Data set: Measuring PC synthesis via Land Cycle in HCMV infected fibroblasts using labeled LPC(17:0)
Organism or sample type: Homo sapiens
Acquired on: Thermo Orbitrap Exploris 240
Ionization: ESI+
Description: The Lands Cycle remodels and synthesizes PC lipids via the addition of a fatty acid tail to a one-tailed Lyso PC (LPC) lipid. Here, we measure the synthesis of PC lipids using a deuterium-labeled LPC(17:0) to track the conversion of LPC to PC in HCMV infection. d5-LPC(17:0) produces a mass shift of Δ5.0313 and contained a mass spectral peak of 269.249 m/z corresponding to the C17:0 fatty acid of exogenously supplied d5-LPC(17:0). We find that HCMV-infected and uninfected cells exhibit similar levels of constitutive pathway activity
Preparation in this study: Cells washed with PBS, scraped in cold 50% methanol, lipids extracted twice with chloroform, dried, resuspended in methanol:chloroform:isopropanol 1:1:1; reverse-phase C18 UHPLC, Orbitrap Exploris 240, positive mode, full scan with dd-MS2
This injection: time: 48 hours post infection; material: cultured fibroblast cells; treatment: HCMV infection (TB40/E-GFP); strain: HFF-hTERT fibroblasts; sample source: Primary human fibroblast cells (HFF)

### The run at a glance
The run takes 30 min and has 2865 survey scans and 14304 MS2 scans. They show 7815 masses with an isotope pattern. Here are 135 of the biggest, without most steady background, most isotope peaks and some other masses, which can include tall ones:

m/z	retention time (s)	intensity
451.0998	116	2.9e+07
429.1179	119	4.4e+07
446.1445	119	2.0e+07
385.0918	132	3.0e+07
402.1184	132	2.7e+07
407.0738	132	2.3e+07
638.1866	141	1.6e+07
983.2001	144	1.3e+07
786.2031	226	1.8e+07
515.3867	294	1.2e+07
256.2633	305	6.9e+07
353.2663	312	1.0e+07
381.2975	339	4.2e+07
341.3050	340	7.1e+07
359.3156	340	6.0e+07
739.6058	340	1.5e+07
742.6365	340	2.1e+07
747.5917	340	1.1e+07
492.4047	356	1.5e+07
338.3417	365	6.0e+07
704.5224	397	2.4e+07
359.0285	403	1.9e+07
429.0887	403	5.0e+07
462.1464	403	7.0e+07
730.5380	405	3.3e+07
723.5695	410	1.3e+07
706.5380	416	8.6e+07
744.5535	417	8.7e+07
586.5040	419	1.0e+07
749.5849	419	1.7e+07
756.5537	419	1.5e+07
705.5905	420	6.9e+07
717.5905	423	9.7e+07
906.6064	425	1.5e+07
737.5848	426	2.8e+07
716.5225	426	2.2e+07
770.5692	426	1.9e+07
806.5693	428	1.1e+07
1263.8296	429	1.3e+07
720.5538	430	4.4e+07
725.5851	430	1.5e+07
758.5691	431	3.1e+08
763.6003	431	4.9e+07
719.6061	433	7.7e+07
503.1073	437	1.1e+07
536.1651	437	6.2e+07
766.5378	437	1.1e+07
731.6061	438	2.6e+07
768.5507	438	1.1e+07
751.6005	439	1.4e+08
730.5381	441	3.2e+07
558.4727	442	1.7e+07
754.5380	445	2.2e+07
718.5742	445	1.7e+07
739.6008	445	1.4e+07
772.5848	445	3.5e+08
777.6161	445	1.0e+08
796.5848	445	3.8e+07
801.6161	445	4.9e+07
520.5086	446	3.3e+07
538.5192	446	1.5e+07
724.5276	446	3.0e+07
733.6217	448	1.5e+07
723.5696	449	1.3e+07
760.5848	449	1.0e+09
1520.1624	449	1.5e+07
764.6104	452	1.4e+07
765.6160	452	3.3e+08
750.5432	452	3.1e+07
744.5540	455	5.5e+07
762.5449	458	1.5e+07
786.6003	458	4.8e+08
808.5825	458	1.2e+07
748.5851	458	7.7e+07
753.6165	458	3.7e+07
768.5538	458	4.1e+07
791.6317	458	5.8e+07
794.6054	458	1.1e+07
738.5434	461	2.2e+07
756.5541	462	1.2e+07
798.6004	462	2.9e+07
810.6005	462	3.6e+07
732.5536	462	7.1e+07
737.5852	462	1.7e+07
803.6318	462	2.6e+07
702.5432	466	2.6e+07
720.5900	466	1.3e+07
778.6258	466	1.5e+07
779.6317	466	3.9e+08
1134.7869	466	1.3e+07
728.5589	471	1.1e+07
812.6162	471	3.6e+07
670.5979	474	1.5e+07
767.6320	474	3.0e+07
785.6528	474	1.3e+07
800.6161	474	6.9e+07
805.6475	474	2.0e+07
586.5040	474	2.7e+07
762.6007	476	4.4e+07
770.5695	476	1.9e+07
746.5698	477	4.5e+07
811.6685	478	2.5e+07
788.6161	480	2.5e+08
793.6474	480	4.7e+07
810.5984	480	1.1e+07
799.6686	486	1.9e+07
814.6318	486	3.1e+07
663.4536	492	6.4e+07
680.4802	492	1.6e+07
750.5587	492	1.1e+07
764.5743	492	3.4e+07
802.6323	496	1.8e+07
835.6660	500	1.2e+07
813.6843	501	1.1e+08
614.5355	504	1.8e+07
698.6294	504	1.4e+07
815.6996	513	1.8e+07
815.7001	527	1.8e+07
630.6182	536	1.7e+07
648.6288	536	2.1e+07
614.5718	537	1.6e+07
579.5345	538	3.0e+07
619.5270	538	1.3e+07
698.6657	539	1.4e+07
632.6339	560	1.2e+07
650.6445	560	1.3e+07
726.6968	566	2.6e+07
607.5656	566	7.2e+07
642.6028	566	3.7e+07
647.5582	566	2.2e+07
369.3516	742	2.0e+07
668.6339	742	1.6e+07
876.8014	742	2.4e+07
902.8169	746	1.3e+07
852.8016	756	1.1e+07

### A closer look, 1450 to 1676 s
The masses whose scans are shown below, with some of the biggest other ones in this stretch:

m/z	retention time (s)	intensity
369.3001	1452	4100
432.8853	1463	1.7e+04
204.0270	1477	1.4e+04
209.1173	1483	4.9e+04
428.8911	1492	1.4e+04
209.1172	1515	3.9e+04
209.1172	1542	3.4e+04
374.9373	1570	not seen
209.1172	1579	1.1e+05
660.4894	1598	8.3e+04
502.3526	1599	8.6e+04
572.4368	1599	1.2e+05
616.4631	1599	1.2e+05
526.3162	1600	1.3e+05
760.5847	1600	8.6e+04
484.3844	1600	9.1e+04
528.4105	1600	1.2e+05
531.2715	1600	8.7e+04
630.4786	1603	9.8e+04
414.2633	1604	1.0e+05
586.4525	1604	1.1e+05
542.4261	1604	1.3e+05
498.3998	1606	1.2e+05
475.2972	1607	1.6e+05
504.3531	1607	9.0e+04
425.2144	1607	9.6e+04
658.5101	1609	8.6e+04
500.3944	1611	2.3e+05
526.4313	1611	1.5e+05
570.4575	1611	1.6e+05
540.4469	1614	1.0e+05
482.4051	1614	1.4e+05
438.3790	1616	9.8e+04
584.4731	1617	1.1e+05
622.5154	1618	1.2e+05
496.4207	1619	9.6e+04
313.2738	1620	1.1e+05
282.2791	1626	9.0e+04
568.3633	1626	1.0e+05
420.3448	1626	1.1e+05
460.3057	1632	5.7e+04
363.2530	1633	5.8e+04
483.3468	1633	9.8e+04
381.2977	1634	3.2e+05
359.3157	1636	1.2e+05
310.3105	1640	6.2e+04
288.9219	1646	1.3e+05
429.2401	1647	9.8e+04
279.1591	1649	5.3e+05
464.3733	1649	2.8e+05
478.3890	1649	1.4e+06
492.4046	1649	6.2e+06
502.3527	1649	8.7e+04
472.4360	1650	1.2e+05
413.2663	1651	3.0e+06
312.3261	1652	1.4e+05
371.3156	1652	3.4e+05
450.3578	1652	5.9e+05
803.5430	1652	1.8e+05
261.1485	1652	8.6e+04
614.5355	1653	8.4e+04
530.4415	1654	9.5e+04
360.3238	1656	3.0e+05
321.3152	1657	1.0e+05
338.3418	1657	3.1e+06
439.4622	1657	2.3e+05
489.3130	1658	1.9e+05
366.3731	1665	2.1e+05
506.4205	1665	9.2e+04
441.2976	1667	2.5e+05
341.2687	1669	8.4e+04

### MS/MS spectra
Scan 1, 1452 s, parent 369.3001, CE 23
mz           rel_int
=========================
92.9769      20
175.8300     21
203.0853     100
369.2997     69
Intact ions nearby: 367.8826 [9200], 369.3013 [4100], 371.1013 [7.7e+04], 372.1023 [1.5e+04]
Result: Ion formula probably C22H41O4+.

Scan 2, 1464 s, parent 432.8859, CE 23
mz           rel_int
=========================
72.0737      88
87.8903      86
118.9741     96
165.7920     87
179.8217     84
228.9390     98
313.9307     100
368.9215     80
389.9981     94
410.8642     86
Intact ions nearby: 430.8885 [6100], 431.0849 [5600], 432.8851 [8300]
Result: Reads as inorganic or metal-containing ion. Confidence 0.65.

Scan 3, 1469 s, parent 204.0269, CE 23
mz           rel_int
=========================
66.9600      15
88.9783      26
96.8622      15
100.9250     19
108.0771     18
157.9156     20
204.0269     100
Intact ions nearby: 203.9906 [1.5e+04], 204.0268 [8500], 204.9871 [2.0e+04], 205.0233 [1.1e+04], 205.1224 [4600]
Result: Reads as inorganic or metal-containing ion. Confidence 0.65. The spectrum may be mixed.

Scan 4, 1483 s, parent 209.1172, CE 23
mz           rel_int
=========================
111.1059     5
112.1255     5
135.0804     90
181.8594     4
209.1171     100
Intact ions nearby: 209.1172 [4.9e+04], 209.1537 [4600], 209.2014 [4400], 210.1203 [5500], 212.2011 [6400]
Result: Ion formula C12H17O3+; adduct and structure open. Confidence 0.98.
Annotated peaks:
  209.1171: precursor
  135.0804: C9H11O+

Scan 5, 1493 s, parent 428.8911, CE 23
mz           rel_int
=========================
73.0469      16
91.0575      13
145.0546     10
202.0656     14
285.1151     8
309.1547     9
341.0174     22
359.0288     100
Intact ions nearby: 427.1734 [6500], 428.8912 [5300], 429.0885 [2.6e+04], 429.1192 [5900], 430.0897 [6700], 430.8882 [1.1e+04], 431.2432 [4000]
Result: Reads as siloxane background ion. Confidence 0.95. The spectrum may be mixed.

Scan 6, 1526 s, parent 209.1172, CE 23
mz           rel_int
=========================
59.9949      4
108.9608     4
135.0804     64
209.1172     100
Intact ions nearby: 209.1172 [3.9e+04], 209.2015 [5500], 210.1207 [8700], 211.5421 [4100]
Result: Ion formula C12H17O3+; adduct and structure open. Confidence 0.98.
Annotated peaks:
  209.1172: precursor
  135.0804: C9H11O+

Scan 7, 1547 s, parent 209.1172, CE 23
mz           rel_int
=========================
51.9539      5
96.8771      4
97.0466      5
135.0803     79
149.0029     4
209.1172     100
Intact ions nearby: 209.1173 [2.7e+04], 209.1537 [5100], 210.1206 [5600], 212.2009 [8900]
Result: Ion formula C12H17O3+; adduct and structure open. Confidence 0.98.
Annotated peaks:
  209.1172: precursor
  135.0803: C9H11O+

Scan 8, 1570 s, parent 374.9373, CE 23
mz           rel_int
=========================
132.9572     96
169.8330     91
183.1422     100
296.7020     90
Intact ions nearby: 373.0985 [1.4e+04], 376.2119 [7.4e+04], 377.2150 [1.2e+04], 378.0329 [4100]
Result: Reads as inorganic or metal-containing ion. Confidence 0.65.

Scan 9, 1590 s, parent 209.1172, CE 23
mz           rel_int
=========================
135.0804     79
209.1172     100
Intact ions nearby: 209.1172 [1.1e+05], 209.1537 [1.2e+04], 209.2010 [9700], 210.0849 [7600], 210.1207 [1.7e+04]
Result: Ion formula C12H17O3+; adduct and structure open. Confidence 0.96.
Annotated peaks:
  209.1172: precursor
  135.0804: C9H11O+

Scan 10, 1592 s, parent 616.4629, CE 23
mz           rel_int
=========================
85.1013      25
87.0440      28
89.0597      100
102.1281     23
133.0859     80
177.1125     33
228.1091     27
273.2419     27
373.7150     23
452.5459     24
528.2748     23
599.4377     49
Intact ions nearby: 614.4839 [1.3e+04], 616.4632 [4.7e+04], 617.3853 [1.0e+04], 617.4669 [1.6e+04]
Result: Ion formula C30H66NO11+; adduct and structure open. Confidence 0.98. Class: Organooxygen compounds.
Annotated peaks:
  599.4377: C30H63O11+
  273.2419: C16H33O3+
  177.1125: C8H17O4+
  133.0859: C6H13O3+
  89.0597: C4H9O2+
  87.0440: C4H7O2+
  85.1013: C6H13+

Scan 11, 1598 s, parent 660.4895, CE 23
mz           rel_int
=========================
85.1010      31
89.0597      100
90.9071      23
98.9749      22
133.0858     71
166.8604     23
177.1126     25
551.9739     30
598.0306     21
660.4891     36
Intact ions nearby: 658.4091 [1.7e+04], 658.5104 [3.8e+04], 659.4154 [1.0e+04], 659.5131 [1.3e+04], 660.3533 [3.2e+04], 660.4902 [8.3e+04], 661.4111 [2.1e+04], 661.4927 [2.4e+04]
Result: C32H70NO12+; most likely C32H66O12 as [M+NH4]+. No structure assigned. Confidence 0.90. Class: Organooxygen compounds.
Annotated peaks:
  660.4891: precursor
  177.1126: C8H17O4+
  133.0858: C6H13O3+
  89.0597: C4H9O2+
  85.1010: C6H13+
Ranked candidates for C32H66O12 [M+NH4]+:
  CCCCCCCCCCOCCOCCOCCOCCOCCOCCOCCOCCOCCOCCOCCO: 47%
  none of these: 53%

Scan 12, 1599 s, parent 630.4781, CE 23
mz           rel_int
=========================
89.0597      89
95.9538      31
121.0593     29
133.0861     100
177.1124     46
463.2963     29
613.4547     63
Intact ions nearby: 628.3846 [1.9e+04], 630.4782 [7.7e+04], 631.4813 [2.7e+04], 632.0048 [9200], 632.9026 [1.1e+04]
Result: C31H68NO11+; most likely C31H64O11 as [M+NH4]+. No structure assigned. Confidence 0.93.
Annotated peaks:
  177.1124: C8H17O4+
  133.0861: C6H13O3+
  89.0597: C4H9O2+
Ranked candidates for C31H64O11 [M+NH4]+:
  CCCCCCCCCCCOCCOCCOCCOCCOCCOCCOCCOCCOCCOCCO: 51%
  none of these: 49%

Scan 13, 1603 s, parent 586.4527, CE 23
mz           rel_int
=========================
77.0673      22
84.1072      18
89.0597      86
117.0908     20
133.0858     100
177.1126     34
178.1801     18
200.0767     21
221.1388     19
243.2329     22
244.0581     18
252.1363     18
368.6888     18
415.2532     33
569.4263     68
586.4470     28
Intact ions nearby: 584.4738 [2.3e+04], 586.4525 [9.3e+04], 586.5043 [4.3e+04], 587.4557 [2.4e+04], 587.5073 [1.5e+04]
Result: Ion formula C29H64NO10+; adduct and structure open. Confidence 1.00.
Annotated peaks:
  586.4470: precursor
  569.4263: C29H61O10+
  415.2532: C18H39O10+
  252.1363: C14H20O4+•
  221.1388: C10H21O5+
  200.0767: C5H14NO7+
  177.1126: C8H17O4+
  133.0858: C6H13O3+
  117.0908: C6H13O2+
  89.0597: C4H9O2+

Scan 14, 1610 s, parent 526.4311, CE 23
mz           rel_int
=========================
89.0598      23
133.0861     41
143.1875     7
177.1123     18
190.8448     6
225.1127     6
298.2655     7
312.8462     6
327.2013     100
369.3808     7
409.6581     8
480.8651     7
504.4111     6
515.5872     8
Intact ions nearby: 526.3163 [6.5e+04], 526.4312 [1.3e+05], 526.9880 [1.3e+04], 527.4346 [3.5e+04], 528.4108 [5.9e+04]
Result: C27H60NO8+; most likely C27H56O8 as [M+NH4]+. No structure assigned. Confidence 0.93.
Annotated peaks:
  327.2013: C14H31O8+
  225.1127: C12H17O4+
Ranked candidates for C27H56O8 [M+NH4]+:
  CCCCCCCCCCCC(C)OCCOCCOCCOCCOCCOCCOCCO (in silico): 7%
  CCCCCCCCCCCCCOCCOCCOCCOCCOCCOCCOCCO: 7%
  none of these: 86%

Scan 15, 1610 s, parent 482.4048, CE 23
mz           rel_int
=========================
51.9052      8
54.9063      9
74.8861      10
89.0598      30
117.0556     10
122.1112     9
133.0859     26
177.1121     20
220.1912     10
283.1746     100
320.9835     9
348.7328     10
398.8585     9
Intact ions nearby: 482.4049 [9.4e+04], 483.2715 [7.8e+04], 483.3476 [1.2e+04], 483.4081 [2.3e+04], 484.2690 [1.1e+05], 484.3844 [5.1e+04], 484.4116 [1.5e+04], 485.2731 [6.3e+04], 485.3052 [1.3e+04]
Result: C25H56NO7+; most likely C25H52O7 as [M+NH4]+. No structure assigned. Confidence 0.93.
Annotated peaks:
  283.1746: C12H27O7+
  220.1912: C11H26NO3+
Ranked candidates for C25H52O7 [M+NH4]+:
  CCCCCCCCCCCCCOCCOCCOCCOCCOCCOCCO: 50%
  none of these: 50%

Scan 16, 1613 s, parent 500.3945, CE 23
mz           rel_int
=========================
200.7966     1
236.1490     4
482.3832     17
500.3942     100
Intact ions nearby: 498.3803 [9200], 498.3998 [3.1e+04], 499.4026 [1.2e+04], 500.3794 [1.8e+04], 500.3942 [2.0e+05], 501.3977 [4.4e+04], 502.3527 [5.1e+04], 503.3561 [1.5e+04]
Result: Ion formula C28H54NO6+; adduct and structure open. Confidence 0.91.
Annotated peaks:
  500.3942: precursor
  482.3832: C28H52NO5+
  236.1490: C10H22NO5+

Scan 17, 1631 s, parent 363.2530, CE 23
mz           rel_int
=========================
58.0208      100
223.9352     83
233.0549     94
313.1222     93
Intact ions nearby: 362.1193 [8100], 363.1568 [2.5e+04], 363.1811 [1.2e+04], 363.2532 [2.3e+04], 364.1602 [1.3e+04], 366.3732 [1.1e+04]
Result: Ion formula probably C22H35O4+. The spectrum may be mixed.

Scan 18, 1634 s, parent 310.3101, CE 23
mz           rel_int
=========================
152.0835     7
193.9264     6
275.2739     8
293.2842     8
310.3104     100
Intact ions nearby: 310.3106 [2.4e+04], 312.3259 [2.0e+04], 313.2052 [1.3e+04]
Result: Ion formula C20H40NO+; adduct and structure open. Confidence 0.98.
Annotated peaks:
  310.3104: precursor
  293.2842: C20H37O+
  275.2739: C20H35+

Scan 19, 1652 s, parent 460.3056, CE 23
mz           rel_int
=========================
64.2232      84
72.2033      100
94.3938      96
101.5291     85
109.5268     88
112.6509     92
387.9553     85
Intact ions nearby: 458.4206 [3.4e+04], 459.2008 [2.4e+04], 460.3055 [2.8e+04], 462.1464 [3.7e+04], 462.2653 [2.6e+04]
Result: Ion formula probably C27H42NO5+. This ion alone may not settle the call. Much of the strong signal is not assigned to this ion.

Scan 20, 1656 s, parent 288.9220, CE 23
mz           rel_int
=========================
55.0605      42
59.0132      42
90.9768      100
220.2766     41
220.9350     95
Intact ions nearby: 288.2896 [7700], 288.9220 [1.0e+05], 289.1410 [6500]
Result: Reads as inorganic or metal-containing ion. This scan alone may not settle the call. Confidence 0.78.

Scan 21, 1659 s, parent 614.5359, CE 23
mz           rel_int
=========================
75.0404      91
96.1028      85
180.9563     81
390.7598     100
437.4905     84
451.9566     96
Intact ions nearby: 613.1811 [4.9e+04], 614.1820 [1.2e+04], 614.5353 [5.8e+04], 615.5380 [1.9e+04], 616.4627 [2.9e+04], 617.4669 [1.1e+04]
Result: Ion formula probably C36H72NO6+. This scan alone may not settle the call. Much of the strong signal is not assigned to this ion.

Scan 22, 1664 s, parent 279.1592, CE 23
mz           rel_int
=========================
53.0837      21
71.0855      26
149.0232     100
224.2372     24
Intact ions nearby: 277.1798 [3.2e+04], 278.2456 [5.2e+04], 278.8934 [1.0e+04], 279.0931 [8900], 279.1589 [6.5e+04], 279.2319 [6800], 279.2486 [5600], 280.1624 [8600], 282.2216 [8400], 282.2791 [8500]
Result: C16H23O4+; most likely C16H22O4 as [M+H]+. No structure assigned. Confidence 0.71. Class: Benzene and substituted derivatives.
Annotated peaks:
  149.0232: C8H5O3+
  71.0855: C5H11+
Ranked candidates for C16H22O4 [M+H]+:
  Octyl hydrogen phthalate, CCCCCCCCOC(=O)c1ccccc1C(=O)O: 28%
  2-Methyl butyl propyl phthalate, CCCOC(=O)c1ccccc1C(=O)OCC(C)CC: 6%
  MEHP, CCCCC(CC)COC(=O)c1ccccc1C(=O)O: 6%
  2-(5-methylheptoxycarbonyl)benzoic acid, CCC(C)CCCCOC(=O)c1ccccc1C(=O)O: 4%
  none of these: 56%

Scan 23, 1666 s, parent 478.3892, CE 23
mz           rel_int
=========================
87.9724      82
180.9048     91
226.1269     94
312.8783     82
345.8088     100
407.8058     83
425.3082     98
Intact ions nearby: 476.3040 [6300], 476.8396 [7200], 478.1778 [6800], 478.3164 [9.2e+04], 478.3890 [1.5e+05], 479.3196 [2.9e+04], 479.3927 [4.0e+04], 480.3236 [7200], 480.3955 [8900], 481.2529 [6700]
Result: Ion formula probably C29H52NO4+. This scan alone may not settle the call. Much of the strong signal is not assigned to this ion.

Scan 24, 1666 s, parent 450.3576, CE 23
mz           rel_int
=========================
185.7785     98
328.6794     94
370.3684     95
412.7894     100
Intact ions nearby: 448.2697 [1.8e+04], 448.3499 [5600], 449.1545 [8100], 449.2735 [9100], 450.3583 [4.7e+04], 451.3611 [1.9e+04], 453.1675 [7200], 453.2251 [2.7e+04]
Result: Ion formula probably C27H48NO4+. Much of the strong signal is not assigned to this ion.

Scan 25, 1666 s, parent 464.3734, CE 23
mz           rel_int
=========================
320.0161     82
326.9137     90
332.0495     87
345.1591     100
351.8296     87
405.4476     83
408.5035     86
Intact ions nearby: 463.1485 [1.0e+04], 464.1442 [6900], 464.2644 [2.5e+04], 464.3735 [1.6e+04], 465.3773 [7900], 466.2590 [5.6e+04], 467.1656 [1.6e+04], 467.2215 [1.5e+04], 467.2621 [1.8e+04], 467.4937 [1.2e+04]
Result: Ion formula probably C28H50NO4+. This scan alone may not settle the call. Much of the strong signal is not assigned to this ion. The spectrum may be mixed.

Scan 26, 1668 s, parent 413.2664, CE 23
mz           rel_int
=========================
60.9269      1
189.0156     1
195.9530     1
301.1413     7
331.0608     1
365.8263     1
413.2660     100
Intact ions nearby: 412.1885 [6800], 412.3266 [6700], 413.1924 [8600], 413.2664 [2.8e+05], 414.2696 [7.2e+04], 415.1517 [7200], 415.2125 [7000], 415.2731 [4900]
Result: Tentatively Dioctyl Phthalate, CCCCCCCCOC(=O)c1ccccc1C(=O)OCCCCCCCC or a related isomer (C24H38O4, [M+Na]+). Confidence 0.61.
Annotated peaks:
  413.2660: precursor
  301.1413: C16H22NaO4+
  189.0156: C8H6NaO4+

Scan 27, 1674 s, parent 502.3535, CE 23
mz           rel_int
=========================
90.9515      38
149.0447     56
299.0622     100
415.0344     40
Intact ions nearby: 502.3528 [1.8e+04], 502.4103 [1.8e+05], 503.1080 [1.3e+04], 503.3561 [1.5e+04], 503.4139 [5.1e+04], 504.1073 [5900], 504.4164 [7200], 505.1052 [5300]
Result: Reads as siloxane background ion. This scan alone may not settle the call. Confidence 0.93. The spectrum may be mixed.

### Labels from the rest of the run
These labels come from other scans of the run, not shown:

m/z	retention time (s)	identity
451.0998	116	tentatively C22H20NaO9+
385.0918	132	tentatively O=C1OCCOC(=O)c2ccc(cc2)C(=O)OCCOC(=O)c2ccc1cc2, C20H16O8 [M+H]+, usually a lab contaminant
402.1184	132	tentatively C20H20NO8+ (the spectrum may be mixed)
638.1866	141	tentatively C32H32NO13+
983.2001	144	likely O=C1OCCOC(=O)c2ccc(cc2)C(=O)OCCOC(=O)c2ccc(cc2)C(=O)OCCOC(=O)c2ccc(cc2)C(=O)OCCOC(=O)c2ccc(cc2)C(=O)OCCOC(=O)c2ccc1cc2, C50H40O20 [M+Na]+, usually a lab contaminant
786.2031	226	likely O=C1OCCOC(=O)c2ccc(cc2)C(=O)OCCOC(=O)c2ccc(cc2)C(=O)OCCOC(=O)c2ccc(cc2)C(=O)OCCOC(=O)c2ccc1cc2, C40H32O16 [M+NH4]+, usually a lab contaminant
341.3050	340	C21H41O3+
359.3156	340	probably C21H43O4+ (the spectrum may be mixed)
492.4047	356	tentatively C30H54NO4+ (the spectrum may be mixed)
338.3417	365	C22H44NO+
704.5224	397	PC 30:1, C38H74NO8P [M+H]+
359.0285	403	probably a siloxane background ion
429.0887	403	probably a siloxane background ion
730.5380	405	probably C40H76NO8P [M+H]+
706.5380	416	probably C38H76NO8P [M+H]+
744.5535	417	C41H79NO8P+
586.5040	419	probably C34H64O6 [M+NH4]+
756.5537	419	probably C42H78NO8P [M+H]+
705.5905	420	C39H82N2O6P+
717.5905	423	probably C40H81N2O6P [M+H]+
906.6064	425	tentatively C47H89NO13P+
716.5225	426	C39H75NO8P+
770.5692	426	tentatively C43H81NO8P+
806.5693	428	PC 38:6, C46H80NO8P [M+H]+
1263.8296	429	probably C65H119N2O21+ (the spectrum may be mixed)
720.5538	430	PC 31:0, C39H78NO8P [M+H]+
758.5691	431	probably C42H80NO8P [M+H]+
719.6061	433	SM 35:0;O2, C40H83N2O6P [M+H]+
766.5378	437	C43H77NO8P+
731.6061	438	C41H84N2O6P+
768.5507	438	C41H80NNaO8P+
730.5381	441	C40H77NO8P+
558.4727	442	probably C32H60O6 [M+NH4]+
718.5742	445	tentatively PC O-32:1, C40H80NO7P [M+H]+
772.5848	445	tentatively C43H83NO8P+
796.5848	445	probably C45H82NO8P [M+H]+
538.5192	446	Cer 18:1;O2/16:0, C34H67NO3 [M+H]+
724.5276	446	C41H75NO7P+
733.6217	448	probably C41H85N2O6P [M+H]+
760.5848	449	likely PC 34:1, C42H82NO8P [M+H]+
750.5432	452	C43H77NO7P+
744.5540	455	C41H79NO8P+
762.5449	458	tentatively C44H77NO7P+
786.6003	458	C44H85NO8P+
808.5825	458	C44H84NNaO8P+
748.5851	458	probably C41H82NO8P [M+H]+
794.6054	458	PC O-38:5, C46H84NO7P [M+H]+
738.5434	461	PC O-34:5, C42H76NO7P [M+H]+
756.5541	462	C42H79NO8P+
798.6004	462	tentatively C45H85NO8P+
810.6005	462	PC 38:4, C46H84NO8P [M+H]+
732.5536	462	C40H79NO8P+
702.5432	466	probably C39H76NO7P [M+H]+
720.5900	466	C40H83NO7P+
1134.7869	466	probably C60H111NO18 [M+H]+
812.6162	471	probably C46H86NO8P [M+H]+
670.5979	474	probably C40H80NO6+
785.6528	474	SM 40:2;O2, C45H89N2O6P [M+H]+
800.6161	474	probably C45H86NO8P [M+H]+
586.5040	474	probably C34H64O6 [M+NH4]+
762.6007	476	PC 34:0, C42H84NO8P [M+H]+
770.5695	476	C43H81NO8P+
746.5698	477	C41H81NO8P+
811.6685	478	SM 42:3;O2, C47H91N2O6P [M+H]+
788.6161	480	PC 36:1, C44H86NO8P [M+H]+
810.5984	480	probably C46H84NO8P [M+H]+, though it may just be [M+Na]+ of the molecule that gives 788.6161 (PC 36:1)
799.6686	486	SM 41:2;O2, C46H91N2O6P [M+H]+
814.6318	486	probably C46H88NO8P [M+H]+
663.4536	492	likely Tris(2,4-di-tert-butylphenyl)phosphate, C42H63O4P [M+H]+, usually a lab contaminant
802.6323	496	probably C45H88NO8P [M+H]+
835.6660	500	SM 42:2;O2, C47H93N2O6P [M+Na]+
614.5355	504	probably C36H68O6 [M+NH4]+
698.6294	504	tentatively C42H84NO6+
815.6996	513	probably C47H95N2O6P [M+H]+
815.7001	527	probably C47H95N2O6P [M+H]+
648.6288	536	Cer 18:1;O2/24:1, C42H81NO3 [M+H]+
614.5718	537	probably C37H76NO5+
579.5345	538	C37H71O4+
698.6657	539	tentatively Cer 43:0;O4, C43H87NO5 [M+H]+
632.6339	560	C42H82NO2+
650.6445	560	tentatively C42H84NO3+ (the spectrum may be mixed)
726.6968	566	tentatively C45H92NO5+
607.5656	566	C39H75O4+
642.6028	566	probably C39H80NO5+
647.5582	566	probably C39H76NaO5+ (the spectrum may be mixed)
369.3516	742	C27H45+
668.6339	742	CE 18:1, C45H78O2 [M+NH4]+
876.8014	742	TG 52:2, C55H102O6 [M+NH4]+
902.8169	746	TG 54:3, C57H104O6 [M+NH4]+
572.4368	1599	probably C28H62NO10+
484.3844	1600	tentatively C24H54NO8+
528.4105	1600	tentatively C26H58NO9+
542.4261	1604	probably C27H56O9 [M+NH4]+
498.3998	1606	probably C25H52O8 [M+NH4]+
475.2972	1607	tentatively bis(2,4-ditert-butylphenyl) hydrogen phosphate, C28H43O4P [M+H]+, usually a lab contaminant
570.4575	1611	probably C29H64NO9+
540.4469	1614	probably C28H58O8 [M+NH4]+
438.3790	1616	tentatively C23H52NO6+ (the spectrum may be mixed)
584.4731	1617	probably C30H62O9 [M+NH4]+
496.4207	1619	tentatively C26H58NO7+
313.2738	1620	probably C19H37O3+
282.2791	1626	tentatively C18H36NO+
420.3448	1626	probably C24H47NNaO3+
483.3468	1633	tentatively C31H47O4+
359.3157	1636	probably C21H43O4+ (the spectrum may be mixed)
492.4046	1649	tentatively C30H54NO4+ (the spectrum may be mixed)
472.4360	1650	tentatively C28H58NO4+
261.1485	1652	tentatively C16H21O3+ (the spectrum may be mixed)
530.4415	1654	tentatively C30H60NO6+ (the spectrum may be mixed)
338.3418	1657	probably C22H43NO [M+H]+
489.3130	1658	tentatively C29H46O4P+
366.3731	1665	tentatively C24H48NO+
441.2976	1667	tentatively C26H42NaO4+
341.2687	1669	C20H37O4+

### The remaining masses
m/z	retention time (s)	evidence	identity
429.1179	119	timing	probably [M+H]+ of the molecule that gives 451.0998 (tentatively C22H20O9)
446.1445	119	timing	probably [M+NH4]+ of the molecule that gives 451.0998 (tentatively C22H20O9)
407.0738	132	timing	probably [M+Na]+ of the molecule that gives 385.0918 (C20H16O8), usually a lab contaminant
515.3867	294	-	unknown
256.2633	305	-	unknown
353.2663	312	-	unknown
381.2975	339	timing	probably [M+Na]+ of the molecule that gives 359.3156 (C21H42O4)
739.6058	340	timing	probably [2M+Na]+ of the molecule that gives 359.3156 (C21H42O4)
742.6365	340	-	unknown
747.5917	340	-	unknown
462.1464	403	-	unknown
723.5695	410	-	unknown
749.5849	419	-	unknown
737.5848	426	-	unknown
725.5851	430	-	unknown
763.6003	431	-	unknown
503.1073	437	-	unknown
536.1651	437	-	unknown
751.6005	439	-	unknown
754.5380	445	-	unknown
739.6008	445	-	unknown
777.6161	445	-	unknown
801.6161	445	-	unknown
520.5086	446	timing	probably [M+H-H2O]+ of the molecule that gives 538.5192 (Cer 18:1;O2/16:0)
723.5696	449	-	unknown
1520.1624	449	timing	probably [2M+H]+ of the molecule that gives 760.5848 (likely PC 34:1)
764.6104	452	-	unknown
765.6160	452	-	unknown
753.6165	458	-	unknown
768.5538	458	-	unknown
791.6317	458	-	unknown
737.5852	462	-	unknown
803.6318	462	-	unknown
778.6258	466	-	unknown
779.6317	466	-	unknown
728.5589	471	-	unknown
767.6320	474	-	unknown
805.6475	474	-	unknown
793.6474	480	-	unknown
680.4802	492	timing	probably [M+NH4]+ of the molecule that gives 663.4536 (likely Tris(2,4-di-tert-butylphenyl)phosphate), usually a lab contaminant
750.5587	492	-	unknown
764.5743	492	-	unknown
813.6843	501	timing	probably [M+H]+ of the molecule that gives 835.6660 (SM 42:2;O2)
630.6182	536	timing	probably [M+H-H2O]+ of the molecule that gives 648.6288 (Cer 18:1;O2/24:1)
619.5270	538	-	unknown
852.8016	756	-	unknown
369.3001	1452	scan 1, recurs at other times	tentatively C22H41O4+ (perhaps background, or a peak's tail)
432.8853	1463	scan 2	probably an inorganic or metal-containing ion
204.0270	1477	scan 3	probably an inorganic or metal-containing ion
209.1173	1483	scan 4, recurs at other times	C12H17O3+ (perhaps background, or a peak's tail)
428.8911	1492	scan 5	probably a siloxane background ion
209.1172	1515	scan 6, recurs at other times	C12H17O3+ (perhaps background, or a peak's tail)
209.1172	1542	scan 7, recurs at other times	C12H17O3+ (perhaps background, or a peak's tail)
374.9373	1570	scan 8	probably an inorganic or metal-containing ion (not in the survey scan, so doubtful)
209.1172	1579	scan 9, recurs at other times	C12H17O3+ (perhaps background, or a peak's tail)
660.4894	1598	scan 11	probably C32H66O12 [M+NH4]+
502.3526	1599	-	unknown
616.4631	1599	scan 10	C30H66NO11+
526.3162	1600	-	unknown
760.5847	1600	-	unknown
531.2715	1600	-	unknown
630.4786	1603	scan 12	probably C31H64O11 [M+NH4]+
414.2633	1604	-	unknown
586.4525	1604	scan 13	C29H64NO10+
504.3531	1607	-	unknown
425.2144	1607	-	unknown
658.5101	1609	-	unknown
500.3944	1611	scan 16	C28H54NO6+
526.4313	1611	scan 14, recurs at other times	probably C27H56O8 [M+NH4]+ (perhaps background, or a peak's tail)
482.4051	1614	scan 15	probably C25H52O7 [M+NH4]+
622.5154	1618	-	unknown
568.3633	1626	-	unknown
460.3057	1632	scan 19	tentatively C27H42NO5+ (the spectrum may be mixed)
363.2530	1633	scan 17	tentatively C22H35O4+ (the spectrum may be mixed)
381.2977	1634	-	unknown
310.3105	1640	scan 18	C20H40NO+
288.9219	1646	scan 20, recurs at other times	probably an inorganic or metal-containing ion (perhaps background, or a peak's tail)
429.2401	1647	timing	probably [M+K]+ of the molecule that gives 413.2663 (tentatively Dioctyl Phthalate or an isomer), usually a lab contaminant
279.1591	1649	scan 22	probably C16H22O4 [M+H]+
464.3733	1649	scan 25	tentatively C28H50NO4+ (the spectrum may be mixed)
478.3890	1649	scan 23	tentatively C29H52NO4+ (the spectrum may be mixed)
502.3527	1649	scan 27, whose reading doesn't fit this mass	unknown
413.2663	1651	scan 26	tentatively Dioctyl Phthalate or an isomer, C24H38O4 [M+Na]+, usually a lab contaminant
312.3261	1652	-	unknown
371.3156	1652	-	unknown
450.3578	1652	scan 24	tentatively C27H48NO4+ (the spectrum may be mixed)
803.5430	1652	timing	probably [2M+Na]+ of the molecule that gives 413.2663 (tentatively Dioctyl Phthalate or an isomer), usually a lab contaminant
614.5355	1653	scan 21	tentatively C36H72NO6+ (the spectrum may be mixed)
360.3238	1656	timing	probably [M+Na]+ of the molecule that gives 338.3418 (C22H43NO)
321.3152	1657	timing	probably [M+H-NH3]+ of the molecule that gives 338.3418 (C22H43NO)
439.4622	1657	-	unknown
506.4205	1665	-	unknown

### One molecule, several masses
- At 116 s, 3 masses probably come from one molecule, C22H20O9: 451.0998 [M+Na]+, 429.1179 [M+H]+ and 446.1445 [M+NH4]+.
- At 132 s, 2 masses probably come from one molecule, tentatively O=C1OCCOC(=O)c2ccc(cc2)C(=O)OCCOC(=O)c2ccc1cc2 (C20H16O8), usually a lab contaminant: 385.0918 [M+H]+ and 407.0738 [M+Na]+.
- At 340 s, 3 masses probably come from one molecule, C21H42O4: 359.3156 [M+H]+, 381.2975 [M+Na]+ and 739.6058 [2M+Na]+.
- At 446 s, 2 masses probably come from one molecule, Cer 18:1;O2/16:0 (C34H67NO3): 538.5192 [M+H]+ and 520.5086 [M+H-H2O]+.
- At 449 s, 2 masses probably come from one molecule, likely PC 34:1 (C42H82NO8P): 760.5848 [M+H]+ and 1520.1624 [2M+H]+.
- At 492 s, 2 masses probably come from one molecule, likely Tris(2,4-di-tert-butylphenyl)phosphate (C42H63O4P), usually a lab contaminant: 663.4536 [M+H]+ and 680.4802 [M+NH4]+.
- At 500 s, 2 masses probably come from one molecule, SM 42:2;O2 (C47H93N2O6P): 835.6660 [M+Na]+ and 813.6843 [M+H]+.
- At 536 s, 2 masses probably come from one molecule, Cer 18:1;O2/24:1 (C42H81NO3): 648.6288 [M+H]+ and 630.6182 [M+H-H2O]+.
- At 1651 s, 3 masses probably come from one molecule, tentatively Dioctyl Phthalate or an isomer (C24H38O4), usually a lab contaminant: 413.2663 [M+Na]+, 429.2401 [M+K]+ and 803.5430 [2M+Na]+.
- At 1657 s, 3 masses probably come from one molecule, C22H43NO: 338.3418 [M+H]+, 360.3238 [M+Na]+ and 321.3152 [M+H-NH3]+.